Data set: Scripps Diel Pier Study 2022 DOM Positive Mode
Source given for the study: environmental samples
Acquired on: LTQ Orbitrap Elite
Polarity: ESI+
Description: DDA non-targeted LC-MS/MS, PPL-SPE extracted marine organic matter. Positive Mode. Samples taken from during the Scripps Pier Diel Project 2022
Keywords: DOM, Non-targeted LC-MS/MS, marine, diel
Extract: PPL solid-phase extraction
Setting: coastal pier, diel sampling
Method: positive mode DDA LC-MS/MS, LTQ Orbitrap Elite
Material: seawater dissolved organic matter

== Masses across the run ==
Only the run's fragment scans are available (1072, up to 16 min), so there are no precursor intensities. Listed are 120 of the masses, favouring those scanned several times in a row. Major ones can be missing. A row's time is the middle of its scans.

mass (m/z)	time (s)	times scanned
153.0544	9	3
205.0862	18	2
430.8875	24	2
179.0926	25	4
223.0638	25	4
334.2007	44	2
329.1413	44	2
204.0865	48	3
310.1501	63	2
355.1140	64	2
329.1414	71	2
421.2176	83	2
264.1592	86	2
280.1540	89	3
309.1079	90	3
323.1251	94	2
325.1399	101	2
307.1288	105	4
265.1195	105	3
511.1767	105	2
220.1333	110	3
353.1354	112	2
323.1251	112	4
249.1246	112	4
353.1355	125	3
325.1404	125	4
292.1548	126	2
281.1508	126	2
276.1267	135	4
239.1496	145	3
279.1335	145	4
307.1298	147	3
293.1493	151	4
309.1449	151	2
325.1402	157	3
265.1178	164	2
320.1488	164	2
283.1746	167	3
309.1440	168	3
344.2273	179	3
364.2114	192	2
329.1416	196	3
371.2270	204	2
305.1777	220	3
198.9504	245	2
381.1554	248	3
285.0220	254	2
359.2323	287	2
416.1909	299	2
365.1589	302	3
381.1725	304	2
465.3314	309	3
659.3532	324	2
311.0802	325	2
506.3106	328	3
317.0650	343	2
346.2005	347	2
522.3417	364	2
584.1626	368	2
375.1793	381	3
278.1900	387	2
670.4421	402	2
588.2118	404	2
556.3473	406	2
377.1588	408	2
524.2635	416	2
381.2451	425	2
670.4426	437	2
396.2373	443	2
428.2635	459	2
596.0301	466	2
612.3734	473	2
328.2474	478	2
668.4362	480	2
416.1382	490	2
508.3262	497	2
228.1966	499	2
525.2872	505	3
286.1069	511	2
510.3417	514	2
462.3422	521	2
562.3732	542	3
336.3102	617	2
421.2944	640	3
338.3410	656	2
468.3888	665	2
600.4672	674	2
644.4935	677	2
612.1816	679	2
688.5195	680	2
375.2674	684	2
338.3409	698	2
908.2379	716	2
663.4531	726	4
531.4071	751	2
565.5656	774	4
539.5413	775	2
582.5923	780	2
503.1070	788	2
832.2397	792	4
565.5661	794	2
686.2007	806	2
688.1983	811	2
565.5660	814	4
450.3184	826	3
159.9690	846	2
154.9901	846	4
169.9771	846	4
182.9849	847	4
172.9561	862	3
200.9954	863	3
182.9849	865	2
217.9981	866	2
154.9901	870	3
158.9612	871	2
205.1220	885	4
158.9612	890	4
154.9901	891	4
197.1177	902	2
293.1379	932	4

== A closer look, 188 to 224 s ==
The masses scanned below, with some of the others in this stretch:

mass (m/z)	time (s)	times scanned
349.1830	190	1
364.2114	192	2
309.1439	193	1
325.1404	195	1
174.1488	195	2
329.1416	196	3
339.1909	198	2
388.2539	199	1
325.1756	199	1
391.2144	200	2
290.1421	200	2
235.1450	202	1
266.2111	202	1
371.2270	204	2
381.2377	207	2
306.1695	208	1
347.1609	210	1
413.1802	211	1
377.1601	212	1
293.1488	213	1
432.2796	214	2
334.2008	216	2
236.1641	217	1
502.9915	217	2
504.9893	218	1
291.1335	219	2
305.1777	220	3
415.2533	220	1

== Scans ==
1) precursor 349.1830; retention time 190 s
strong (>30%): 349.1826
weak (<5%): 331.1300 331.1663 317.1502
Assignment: Tentative composition C14H30NaO8+. This ion alone may not settle the call.

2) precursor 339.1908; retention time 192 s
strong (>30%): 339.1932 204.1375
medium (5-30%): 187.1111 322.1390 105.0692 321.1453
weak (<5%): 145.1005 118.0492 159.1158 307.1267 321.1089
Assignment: Candidate ion formulas, none certain: C17H27N2O5+, score 0.95. Top candidate: [M+H]+ of C17H26N2O5. Assuming C17H27N2O5+: fragment formulas: 204.1375 C13H18NO+, 187.1111 C13H15O+, 159.1158 C12H15+, 145.1005 C11H13+, 118.0492 C4H8NO3+, 105.0692 C8H9+. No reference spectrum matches.

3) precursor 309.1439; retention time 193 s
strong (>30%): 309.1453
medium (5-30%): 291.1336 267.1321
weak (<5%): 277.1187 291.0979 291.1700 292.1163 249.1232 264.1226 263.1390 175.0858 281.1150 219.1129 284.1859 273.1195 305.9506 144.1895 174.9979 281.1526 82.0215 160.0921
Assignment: Neutral losses: NH3 to 292.1163, H2O to 291.1336, C2H2O to 267.1321, C2H4O2 to 249.1232. Candidate ion formulas, none certain: C15H21N2O5+, score 0.94. Top candidate: [M+H]+ of C15H20N2O5. Assuming C15H21N2O5+: fragment formulas: 292.1163 C15H18NO5+, 291.1336 C15H19N2O4+, 267.1321 C13H19N2O4+, 264.1226 C14H18NO4+, 263.1390 C14H19N2O3+, 249.1232 C13H17N2O3+, 175.0858 C10H11N2O+. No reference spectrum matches.

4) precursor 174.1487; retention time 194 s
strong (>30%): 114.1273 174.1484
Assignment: C9H20NO2+; most likely C9H19NO2 as [M+H]+. No structure assigned. This scan alone may not settle the call. (p = 0.91).
Candidates for C9H19NO2 [M+H]+, with the chance of each: 3-(hexylamino)propanoic acid, CCCCCCNCCC(=O)O, p=0.08; Imagabalin, CCCC(C)CC(N)CC(=O)O, p=0.06; none of these, p=0.86
Fragment ions: 174.1484 = C9H20NO2+ precursor; 114.1273 = C7H16N+

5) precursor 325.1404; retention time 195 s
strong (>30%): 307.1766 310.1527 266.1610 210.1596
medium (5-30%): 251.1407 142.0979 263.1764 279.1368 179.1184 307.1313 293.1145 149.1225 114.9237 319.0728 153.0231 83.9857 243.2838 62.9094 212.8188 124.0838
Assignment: Tentative composition C15H21N2O6+. This scan alone may not settle the call.

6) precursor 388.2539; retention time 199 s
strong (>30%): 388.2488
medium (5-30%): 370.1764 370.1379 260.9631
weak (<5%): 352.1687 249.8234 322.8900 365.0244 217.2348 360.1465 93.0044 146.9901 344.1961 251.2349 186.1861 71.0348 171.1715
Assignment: Composition C16H38NO9+; not identified further. This scan alone may not settle the call.

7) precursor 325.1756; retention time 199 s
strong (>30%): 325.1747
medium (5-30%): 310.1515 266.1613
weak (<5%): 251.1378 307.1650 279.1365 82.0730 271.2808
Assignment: Tentative composition C16H25N2O5+. This scan alone may not settle the call. (p = 0.75).
Candidates for C16H24N2O5 [M+H]+, with the chance of each: COC1=C(NC2=CCCCC2)CC(O)(CO)CC1=NCC(=O)O (in silico), p=0.10; none of these, p=0.90
Fragment ions: 325.1747 = C16H25N2O5+ precursor; 310.1515 = C15H22N2O5+•; 307.1650 = C16H23N2O4+; 266.1613 = C14H22N2O3+•; 251.1378 = C13H19N2O3+

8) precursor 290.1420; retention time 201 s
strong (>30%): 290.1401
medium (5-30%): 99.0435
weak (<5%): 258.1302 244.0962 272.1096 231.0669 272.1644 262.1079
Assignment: Composition C13H24NO4S+; not identified further. This scan alone may not settle the call. (p = 0.93).
Fragment ions: 290.1401 = C13H24NO4S+ precursor; 231.0669 = C10H15O4S+; 99.0435 = C5H7O2+

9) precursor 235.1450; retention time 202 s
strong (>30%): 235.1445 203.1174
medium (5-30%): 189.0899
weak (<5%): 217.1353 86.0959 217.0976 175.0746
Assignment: Tentative composition C13H19N2O2+. (p = 0.84).
Fragment ions: 235.1445 = C13H19N2O2+ precursor; 203.1174 = C12H15N2O+; 189.0899 = C12H13O2+

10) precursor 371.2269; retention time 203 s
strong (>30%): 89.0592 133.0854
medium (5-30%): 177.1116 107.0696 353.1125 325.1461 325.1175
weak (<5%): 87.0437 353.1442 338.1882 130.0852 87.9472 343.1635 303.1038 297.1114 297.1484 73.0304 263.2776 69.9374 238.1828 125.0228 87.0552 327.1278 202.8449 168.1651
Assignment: Tentative composition C16H35O9+. This scan alone may not settle the call. (p = 0.79).
Fragment ions: 177.1116 = C8H17O4+; 133.0854 = C6H13O3+; 107.0696 = C4H11O3+; 89.0592 = C4H9O2+; 87.0437 = C4H7O2+

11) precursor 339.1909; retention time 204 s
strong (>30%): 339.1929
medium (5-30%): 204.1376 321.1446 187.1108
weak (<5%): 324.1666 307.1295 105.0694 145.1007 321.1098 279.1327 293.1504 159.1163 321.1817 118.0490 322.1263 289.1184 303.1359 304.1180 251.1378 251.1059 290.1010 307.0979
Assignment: By mass alone: 159.1163 C12H15+, 145.1007 C11H13+, 118.0490 C4H8NO3+, 105.0694 C8H9+. No confident formula. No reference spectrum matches.

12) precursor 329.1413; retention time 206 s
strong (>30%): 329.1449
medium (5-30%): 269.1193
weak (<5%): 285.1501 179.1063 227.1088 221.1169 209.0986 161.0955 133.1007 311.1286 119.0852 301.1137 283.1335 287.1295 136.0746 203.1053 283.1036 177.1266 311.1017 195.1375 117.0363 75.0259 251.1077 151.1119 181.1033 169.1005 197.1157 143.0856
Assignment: Neutral losses: CO2 to 285.1501, C2H4O2 to 269.1193. Candidate ion formulas, none certain: C16H25O5S+, score 0.89. Top candidate: [M+H]+ of C16H24O5S. Assuming C16H25O5S+: assigned ions: 311.1286 C16H23O4S+, 287.1295 C14H23O4S+, 285.1501 C15H25O3S+, 269.1193 C14H21O3S+, 227.1088 C12H19O2S+, 221.1169 C13H17O3+, 209.0986 C12H17OS+, 203.1053 C13H15O2+, 197.1157 C11H17O3+, 195.1375 C12H19O2+, 181.1033 C11H17S+, 179.1063 C11H15O2+, 177.1266 C12H17O+, 169.1005 C13H13+, 161.0955 C11H13O+, 151.1119 C10H15O+, 143.0856 C11H11+, 133.1007 C10H13+, 119.0852 C9H11+, 117.0363 C5H9OS+, 75.0259 C3H7S+. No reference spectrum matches.

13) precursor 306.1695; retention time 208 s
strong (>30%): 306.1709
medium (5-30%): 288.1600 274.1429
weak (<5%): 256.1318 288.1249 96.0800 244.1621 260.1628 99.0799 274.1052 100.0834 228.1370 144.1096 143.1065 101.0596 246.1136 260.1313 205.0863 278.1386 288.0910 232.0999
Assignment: Neutral losses: CH4O to 274.1429, CH2O2 to 260.1628. By mass alone: 143.1065 C8H15O2+, 101.0596 C5H9O2+, 99.0799 C6H11O+, 96.0800 C6H10N+. No confident formula. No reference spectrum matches.

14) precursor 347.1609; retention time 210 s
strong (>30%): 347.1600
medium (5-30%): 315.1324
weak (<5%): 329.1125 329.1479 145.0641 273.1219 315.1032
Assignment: Likely COc1cc(-c2nc3c(n2O)C(=O)CC(C)(C)C3)cc(OC)c1OC (C18H22N2O5, [M+H]+). (p = 0.71).
Candidates for C18H22N2O5 [M+H]+, with the chance of each: COc1cc(-c2nc3c(n2O)C(=O)CC(C)(C)C3)cc(OC)c1OC, p=0.71; none of these, p=0.29
Fragment ions: 347.1600 = C18H23N2O5+ precursor; 329.1479 = C18H21N2O4+; 315.1324 = C17H19N2O4+; 145.0641 = C10H9O+

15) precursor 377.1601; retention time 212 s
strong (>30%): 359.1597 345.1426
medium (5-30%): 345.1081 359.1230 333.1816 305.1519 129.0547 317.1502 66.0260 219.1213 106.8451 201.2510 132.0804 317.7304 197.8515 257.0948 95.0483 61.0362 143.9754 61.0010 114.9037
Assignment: By mass alone: 132.0804 C9H10N+, 129.0547 C6H9O3+. No confident formula. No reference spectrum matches.

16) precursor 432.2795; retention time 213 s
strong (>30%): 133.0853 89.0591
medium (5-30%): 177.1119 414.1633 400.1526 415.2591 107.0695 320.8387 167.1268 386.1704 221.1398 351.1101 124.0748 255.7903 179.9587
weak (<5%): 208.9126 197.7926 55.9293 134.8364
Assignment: Likely Nonaethylene glycol, OCCOCCOCCOCCOCCOCCOCCOCCOCCO (C18H38O10, [M+NH4]+). (p = 0.71). Likely class: Organooxygen compounds. This scan alone may not settle the call.
Candidates for C18H38O10 [M+NH4]+, with the chance of each: Nonaethylene glycol, OCCOCCOCCOCCOCCOCCOCCOCCOCCO, p=0.71; none of these, p=0.29
Fragment ions: 177.1119 = C8H17O4+; 133.0853 = C6H13O3+; 107.0695 = C4H11O3+; 89.0591 = C4H9O2+

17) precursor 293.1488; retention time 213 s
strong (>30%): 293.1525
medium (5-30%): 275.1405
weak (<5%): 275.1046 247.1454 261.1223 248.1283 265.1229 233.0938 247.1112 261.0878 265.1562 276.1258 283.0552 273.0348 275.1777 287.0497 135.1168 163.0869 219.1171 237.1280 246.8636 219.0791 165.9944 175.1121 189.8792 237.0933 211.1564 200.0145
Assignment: Neutral losses: CH4O to 261.1223. By mass alone: 135.1168 C10H15+. No confident formula. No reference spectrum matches.

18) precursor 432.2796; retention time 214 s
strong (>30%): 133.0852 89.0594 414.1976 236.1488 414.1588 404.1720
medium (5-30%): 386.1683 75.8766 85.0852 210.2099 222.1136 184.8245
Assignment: Tentative composition C18H42NO10+.

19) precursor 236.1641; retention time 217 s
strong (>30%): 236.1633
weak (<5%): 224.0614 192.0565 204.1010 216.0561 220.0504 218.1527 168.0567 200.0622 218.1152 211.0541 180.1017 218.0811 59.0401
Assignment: Composition C14H22NO2+; not identified further. This scan alone may not settle the call.

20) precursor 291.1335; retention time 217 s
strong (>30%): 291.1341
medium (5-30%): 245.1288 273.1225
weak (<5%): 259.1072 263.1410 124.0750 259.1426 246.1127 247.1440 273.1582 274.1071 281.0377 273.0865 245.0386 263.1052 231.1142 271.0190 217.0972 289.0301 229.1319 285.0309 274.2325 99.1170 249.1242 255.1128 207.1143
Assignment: Composition C15H19N2O4+; not identified further.

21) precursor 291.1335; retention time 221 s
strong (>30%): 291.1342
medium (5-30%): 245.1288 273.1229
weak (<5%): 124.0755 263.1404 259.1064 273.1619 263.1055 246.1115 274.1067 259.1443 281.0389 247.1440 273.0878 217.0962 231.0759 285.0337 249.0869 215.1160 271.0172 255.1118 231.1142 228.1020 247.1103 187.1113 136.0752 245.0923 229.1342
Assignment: Composition C15H19N2O4+; not identified further.

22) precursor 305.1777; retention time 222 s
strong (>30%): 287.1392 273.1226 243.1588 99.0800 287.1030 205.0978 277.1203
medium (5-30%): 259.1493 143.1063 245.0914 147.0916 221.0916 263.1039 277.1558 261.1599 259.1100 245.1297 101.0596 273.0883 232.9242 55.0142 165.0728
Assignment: By mass alone: 147.0916 C9H11N2+, 143.1063 C8H15O2+, 101.0596 C5H9O2+, 99.0800 C6H11O+. No confident formula. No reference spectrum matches.

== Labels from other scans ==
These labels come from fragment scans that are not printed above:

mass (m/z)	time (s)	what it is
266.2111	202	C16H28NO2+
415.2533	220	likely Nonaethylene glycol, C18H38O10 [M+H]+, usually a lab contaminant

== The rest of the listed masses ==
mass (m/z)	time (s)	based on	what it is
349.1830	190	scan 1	tentatively C14H30NaO8+
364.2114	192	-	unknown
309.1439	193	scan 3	unknown
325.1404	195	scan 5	tentatively C15H21N2O6+
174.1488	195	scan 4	probably C9H19NO2 [M+H]+
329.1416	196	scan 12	unknown
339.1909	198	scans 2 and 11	unknown
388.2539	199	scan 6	probably C16H38NO9+
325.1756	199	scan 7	tentatively C16H25N2O5+
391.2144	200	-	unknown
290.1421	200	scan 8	probably C13H24NO4S+
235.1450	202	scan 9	tentatively C13H19N2O2+
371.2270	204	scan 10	tentatively C16H35O9+
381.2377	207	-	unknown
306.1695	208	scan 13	unknown
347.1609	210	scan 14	likely COc1cc(-c2nc3c(n2O)C(=O)CC(C)(C)C3)cc(OC)c1OC, C18H22N2O5 [M+H]+
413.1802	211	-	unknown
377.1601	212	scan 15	unknown
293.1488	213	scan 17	unknown
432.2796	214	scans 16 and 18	likely Nonaethylene glycol, C18H38O10 [M+NH4]+, usually a lab contaminant
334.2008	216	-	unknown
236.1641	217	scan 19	probably C14H22NO2+
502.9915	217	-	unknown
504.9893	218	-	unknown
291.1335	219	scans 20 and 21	probably C15H19N2O4+
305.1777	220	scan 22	unknown